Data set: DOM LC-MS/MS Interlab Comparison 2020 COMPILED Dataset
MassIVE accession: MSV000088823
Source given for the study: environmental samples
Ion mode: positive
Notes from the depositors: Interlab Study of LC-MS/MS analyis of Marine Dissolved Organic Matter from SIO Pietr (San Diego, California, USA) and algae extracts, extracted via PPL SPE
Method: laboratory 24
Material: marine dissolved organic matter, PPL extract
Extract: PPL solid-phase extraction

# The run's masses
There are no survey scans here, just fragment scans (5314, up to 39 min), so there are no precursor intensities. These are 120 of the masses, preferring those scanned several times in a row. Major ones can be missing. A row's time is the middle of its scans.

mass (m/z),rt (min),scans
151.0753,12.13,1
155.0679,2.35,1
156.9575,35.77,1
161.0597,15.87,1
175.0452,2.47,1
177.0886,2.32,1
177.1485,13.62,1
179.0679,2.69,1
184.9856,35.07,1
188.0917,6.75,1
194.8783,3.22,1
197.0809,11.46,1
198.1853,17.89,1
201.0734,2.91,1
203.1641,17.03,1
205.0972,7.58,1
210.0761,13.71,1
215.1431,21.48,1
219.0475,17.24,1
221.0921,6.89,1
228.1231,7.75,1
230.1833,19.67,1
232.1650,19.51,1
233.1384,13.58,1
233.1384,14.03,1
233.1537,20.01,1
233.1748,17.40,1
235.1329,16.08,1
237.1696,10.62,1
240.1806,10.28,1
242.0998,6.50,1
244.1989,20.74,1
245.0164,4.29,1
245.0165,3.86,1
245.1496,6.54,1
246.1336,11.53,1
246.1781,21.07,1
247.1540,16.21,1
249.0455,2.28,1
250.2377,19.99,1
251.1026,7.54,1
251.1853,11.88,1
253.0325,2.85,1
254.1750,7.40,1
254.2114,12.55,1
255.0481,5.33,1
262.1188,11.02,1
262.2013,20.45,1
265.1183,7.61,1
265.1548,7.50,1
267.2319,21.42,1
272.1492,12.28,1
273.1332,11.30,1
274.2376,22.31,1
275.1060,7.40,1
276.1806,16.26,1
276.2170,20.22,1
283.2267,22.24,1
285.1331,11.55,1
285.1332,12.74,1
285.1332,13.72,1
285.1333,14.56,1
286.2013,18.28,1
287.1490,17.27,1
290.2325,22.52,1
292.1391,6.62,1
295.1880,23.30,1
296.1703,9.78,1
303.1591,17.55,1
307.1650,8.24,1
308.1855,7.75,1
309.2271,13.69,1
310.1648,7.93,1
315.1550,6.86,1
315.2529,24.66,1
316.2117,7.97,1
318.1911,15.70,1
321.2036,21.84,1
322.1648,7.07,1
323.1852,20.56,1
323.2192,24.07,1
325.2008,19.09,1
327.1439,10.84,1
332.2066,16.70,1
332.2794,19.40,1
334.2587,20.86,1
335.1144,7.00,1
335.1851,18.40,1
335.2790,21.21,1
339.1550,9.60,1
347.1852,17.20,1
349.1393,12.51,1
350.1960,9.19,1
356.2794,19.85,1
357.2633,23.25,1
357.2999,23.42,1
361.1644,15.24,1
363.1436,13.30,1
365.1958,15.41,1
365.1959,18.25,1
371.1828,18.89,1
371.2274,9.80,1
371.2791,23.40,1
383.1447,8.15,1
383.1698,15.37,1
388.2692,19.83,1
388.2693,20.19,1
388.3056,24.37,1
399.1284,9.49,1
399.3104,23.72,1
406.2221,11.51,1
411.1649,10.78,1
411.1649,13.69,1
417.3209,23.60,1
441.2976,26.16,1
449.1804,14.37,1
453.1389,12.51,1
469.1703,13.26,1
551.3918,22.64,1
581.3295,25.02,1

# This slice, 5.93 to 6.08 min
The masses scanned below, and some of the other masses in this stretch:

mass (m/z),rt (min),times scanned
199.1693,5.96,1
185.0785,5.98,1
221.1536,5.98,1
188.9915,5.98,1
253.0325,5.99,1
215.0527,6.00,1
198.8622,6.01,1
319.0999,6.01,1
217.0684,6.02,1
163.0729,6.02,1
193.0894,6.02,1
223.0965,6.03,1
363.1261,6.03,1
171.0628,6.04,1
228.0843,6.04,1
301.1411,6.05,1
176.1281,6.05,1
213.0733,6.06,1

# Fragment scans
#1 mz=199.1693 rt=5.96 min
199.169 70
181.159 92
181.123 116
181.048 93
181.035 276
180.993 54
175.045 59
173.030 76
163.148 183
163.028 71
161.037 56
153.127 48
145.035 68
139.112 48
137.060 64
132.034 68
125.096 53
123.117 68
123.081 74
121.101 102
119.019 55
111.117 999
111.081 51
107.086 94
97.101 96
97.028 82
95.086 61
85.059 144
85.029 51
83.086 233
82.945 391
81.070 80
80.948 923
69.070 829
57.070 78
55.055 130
Ion formula C12H23O2+; adduct and structure open.
Fragment ions:
m/z 55.055 C4H7+
m/z 57.070 C4H9+
m/z 69.070 C5H9+
m/z 81.070 C6H9+
m/z 83.086 C6H11+
m/z 85.029 C4H5O2+
m/z 95.086 C7H11+
m/z 97.101 C7H13+
m/z 107.086 C8H11+
m/z 111.081 C7H11O+ (loss of C5H12O)
m/z 111.117 C8H15+ (loss of C4H8O2)
m/z 121.101 C9H13+
m/z 123.117 C9H15+ (loss of C3H8O2)
m/z 125.096 C8H13O+ (loss of C4H10O)
m/z 139.112 C9H15O+ (loss of C3H8O)
m/z 153.127 C10H17O+ (loss of C2H6O)
m/z 163.148 C12H19+ (loss of 2 H2O)
m/z 181.159 C12H21O+ (loss of H2O)
m/z 199.169 C12H23O2+ precursor

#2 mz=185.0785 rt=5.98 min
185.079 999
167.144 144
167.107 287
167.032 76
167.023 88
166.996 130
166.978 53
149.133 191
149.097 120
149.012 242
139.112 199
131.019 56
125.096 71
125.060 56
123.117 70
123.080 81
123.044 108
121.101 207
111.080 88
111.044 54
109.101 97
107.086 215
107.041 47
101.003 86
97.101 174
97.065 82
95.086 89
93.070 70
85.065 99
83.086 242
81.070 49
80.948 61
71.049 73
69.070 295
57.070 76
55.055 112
Ion formula probably C7H14NaO4+.

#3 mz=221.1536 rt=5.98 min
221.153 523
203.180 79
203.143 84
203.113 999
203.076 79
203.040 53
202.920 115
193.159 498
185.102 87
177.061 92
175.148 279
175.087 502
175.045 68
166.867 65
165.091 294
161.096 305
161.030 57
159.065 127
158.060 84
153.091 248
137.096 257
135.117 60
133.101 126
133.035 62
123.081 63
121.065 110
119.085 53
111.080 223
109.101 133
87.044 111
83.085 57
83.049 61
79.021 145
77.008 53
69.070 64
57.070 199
C14H21O2+; most likely C14H20O2 as [M+H]+. No structure assigned.
Ranked candidates for C14H20O2 [M+H]+:
2,6-Di-tert-butyl-1,4-benzoquinone, CC(C)(C)C1=CC(=O)C=C(C(C)(C)C)C1=O, p=6%
3,5-Di-tert-butyl-o-benzoquinone, CC(C)(C)C1=CC(=O)C(=O)C(C(C)(C)C)=C1, p=6%
not listed, p=88%
Fragment ions:
m/z 57.070 C4H9+
m/z 69.070 C5H9+
m/z 83.049 C5H7O+
m/z 83.085 C6H11+
m/z 87.044 C4H7O2+
m/z 109.101 C8H13+
m/z 111.080 C7H11O+
m/z 119.085 C9H11+
m/z 121.065 C8H9O+
m/z 123.081 C8H11O+ (loss of C6H10O)
m/z 133.101 C10H13+ (loss of C4H8O2)
m/z 135.117 C10H15+ (loss of C4H6O2)
m/z 137.096 C9H13O+ (loss of C5H8O)
m/z 153.091 C9H13O2+ (loss of C5H8)
m/z 161.096 C11H13O+ (loss of C3H8O)
m/z 165.091 C10H13O2+ (loss of C4H8)
m/z 175.148 C13H19+ (loss of CH2O2)
m/z 193.159 C13H21O+ (loss of CO)
m/z 203.143 C14H19O+ (loss of H2O)
m/z 221.153 C14H21O2+ precursor

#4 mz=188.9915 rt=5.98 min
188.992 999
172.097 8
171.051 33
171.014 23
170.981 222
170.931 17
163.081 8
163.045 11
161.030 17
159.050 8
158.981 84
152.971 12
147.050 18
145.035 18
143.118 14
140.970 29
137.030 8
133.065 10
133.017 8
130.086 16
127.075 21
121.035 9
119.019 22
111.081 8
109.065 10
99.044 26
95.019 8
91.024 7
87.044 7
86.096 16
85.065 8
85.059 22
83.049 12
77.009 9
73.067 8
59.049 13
Mass differences fit H2O to 170.981, CH2O to 158.981.

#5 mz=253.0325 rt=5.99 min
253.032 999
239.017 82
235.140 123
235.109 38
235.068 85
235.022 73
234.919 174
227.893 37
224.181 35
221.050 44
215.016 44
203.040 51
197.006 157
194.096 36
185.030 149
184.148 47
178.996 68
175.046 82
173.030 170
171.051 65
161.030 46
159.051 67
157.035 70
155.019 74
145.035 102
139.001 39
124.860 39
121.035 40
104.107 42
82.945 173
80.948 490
Mass differences fit H2O to 235.022.

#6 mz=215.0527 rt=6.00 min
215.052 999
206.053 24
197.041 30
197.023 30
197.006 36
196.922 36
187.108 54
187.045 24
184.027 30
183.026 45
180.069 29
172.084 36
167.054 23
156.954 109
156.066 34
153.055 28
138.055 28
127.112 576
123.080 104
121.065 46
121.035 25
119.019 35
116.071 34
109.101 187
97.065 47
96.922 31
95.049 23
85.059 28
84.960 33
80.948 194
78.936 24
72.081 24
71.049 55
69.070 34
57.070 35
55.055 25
Ion formula probably C7H12NaO6+.

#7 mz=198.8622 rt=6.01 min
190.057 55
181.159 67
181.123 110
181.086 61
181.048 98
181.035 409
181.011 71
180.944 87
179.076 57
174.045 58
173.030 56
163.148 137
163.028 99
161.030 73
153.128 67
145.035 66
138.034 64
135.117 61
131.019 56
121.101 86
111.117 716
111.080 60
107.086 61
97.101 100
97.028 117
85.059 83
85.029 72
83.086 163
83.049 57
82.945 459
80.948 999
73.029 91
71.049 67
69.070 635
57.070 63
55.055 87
Unknown.

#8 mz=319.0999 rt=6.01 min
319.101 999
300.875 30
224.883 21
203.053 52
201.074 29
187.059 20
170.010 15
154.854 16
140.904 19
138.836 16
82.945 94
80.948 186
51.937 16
C11H20NaO9+; most likely C11H20O9 as [M+Na]+. No structure assigned.

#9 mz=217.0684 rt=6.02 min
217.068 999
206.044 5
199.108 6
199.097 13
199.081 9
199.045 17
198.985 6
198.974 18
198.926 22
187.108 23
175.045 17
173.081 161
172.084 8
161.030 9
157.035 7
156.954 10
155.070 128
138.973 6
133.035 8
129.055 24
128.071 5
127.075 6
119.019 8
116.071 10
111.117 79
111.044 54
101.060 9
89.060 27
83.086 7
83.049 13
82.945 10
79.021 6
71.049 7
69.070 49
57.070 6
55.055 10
Ion formula probably C7H14NaO6+. This spectrum alone may not be enough to confirm it.

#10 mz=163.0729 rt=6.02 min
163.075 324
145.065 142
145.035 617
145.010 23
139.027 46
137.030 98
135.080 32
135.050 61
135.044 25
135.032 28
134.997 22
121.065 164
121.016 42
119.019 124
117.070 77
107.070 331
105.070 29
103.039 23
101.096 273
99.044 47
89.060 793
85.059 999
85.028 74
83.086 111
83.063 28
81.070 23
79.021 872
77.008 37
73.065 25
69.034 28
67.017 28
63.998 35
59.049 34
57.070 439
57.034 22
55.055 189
C10H11O2+; most likely C10H10O2 as [M+H]+. No structure assigned.

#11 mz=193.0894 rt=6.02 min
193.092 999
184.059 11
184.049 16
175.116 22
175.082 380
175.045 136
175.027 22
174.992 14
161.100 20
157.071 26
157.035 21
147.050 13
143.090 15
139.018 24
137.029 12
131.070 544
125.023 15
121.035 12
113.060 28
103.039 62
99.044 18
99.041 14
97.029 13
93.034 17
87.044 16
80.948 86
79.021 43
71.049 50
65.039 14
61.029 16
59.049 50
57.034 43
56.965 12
Low-mass fragments fit 131.070 C6H11O3+, 103.039 C4H7O3+, 71.049 C4H7O+, 59.049 C3H7O+, 57.034 C3H5O+.

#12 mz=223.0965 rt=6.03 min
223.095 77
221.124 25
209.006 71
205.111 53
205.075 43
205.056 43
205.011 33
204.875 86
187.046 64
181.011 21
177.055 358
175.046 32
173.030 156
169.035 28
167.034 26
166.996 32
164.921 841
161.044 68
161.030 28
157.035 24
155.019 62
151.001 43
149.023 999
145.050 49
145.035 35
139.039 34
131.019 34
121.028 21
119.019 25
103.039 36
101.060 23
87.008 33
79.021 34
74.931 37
Likely Diethyl phthalate, CCOC(=O)c1ccccc1C(=O)OCC (C12H14O4, [M+H]+).
Ranked candidates for C12H14O4 [M+H]+:
Diethyl phthalate, CCOC(=O)c1ccccc1C(=O)OCC, p=77%
not listed, p=23%
Fragment ions:
m/z 145.050 C6H9O4+ (loss of C6H6)
m/z 149.023 C8H5O3+ (loss of C4H10O)
m/z 177.055 C10H9O3+ (loss of C2H6O)
m/z 223.095 C12H15O4+ precursor

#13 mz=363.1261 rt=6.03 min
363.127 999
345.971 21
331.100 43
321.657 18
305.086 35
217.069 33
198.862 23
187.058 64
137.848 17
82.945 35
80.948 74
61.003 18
C13H24NaO10+; most likely C13H24O10 as [M+Na]+. No structure assigned.

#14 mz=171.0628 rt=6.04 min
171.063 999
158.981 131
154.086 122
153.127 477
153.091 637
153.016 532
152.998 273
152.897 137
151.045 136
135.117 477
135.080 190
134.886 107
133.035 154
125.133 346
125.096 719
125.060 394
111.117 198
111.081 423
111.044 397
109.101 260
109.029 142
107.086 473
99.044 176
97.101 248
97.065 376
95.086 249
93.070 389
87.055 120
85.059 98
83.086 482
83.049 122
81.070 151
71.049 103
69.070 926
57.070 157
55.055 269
C6H12NaO4+; most likely C6H12O4 as [M+Na]+. No structure assigned.

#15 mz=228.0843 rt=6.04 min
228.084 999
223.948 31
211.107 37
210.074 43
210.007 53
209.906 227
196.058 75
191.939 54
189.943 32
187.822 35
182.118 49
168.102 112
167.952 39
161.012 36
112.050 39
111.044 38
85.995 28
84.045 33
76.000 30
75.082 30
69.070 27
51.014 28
Mass differences fit H2O to 210.074, CH4O to 196.058. Low-mass fragments fit 112.050 C4H6N3O+, 84.045 C4H6NO+, 69.070 C5H9+.

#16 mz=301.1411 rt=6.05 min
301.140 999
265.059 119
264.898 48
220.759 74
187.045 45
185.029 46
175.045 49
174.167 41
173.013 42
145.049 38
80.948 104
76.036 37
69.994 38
Ion formula C16H22NaO4+; adduct and structure open. This ion alone may not settle the call.

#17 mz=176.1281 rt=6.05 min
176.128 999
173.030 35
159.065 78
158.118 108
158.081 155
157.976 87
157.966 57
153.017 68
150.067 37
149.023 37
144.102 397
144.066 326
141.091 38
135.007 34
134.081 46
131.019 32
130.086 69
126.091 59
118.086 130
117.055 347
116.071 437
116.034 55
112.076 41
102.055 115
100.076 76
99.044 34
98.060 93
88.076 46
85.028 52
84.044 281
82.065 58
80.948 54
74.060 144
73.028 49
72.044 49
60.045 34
Ion formula C8H18NO3+; adduct and structure open.
Fragment ions:
m/z 60.045 C2H6NO+
m/z 72.044 C3H6NO+
m/z 73.028 C3H5O2+
m/z 74.060 C3H8NO+
m/z 82.065 C5H8N+
m/z 84.044 C4H6NO+
m/z 85.028 C4H5O2+
m/z 88.076 C4H10NO+ (loss of C4H8O2)
m/z 98.060 C5H8NO+
m/z 99.044 C5H7O2+
m/z 100.076 C5H10NO+ (loss of C3H8O2)
m/z 102.055 C4H8NO2+ (loss of C4H10O)
m/z 112.076 C6H10NO+
m/z 116.071 C5H10NO2+ (loss of C3H8O)
m/z 117.055 C5H9O3+ (loss of C3H9N)
m/z 118.086 C5H12NO2+ (loss of C3H6O)
m/z 126.091 C7H12NO+
m/z 130.086 C6H12NO2+ (loss of C2H6O)
m/z 134.081 C5H12NO3+ (loss of C3H6)
m/z 141.091 C8H13O2+ (loss of H2O + NH3)
m/z 144.102 C7H14NO2+ (loss of CH4O)
m/z 158.118 C8H16NO2+ (loss of H2O)
m/z 176.128 C8H18NO3+ precursor

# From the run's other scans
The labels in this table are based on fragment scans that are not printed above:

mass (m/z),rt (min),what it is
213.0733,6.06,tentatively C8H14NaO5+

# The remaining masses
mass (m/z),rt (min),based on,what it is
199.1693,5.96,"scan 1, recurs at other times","C12H23O2+ (perhaps background, or a peak's tail)"
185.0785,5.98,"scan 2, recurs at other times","tentatively C7H14NaO4+ (perhaps background, or a peak's tail)"
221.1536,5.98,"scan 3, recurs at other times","probably C14H20O2 [M+H]+ (perhaps background, or a peak's tail)"
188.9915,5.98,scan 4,no label
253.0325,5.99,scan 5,no label
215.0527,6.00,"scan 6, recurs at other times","tentatively C7H12NaO6+ (perhaps background, or a peak's tail)"
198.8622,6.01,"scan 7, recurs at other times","no label (perhaps background, or a peak's tail)"
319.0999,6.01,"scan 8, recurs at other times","probably C11H20O9 [M+Na]+ (perhaps background, or a peak's tail)"
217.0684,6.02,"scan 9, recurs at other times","tentatively C7H14NaO6+ (perhaps background, or a peak's tail)"
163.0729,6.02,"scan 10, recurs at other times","probably C10H10O2 [M+H]+ (perhaps background, or a peak's tail)"
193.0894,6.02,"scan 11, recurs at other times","no label (perhaps background, or a peak's tail)"
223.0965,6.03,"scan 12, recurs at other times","likely Diethyl phthalate, C12H14O4 [M+H]+, usually a lab contaminant (perhaps background, or a peak's tail)"
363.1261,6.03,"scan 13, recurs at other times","probably C13H24O10 [M+Na]+ (perhaps background, or a peak's tail)"
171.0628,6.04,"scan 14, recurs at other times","probably C6H12O4 [M+Na]+ (perhaps background, or a peak's tail)"
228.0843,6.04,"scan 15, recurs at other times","no label (perhaps background, or a peak's tail)"
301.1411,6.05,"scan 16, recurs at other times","probably C16H22NaO4+ (perhaps background, or a peak's tail)"
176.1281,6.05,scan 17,C8H18NO3+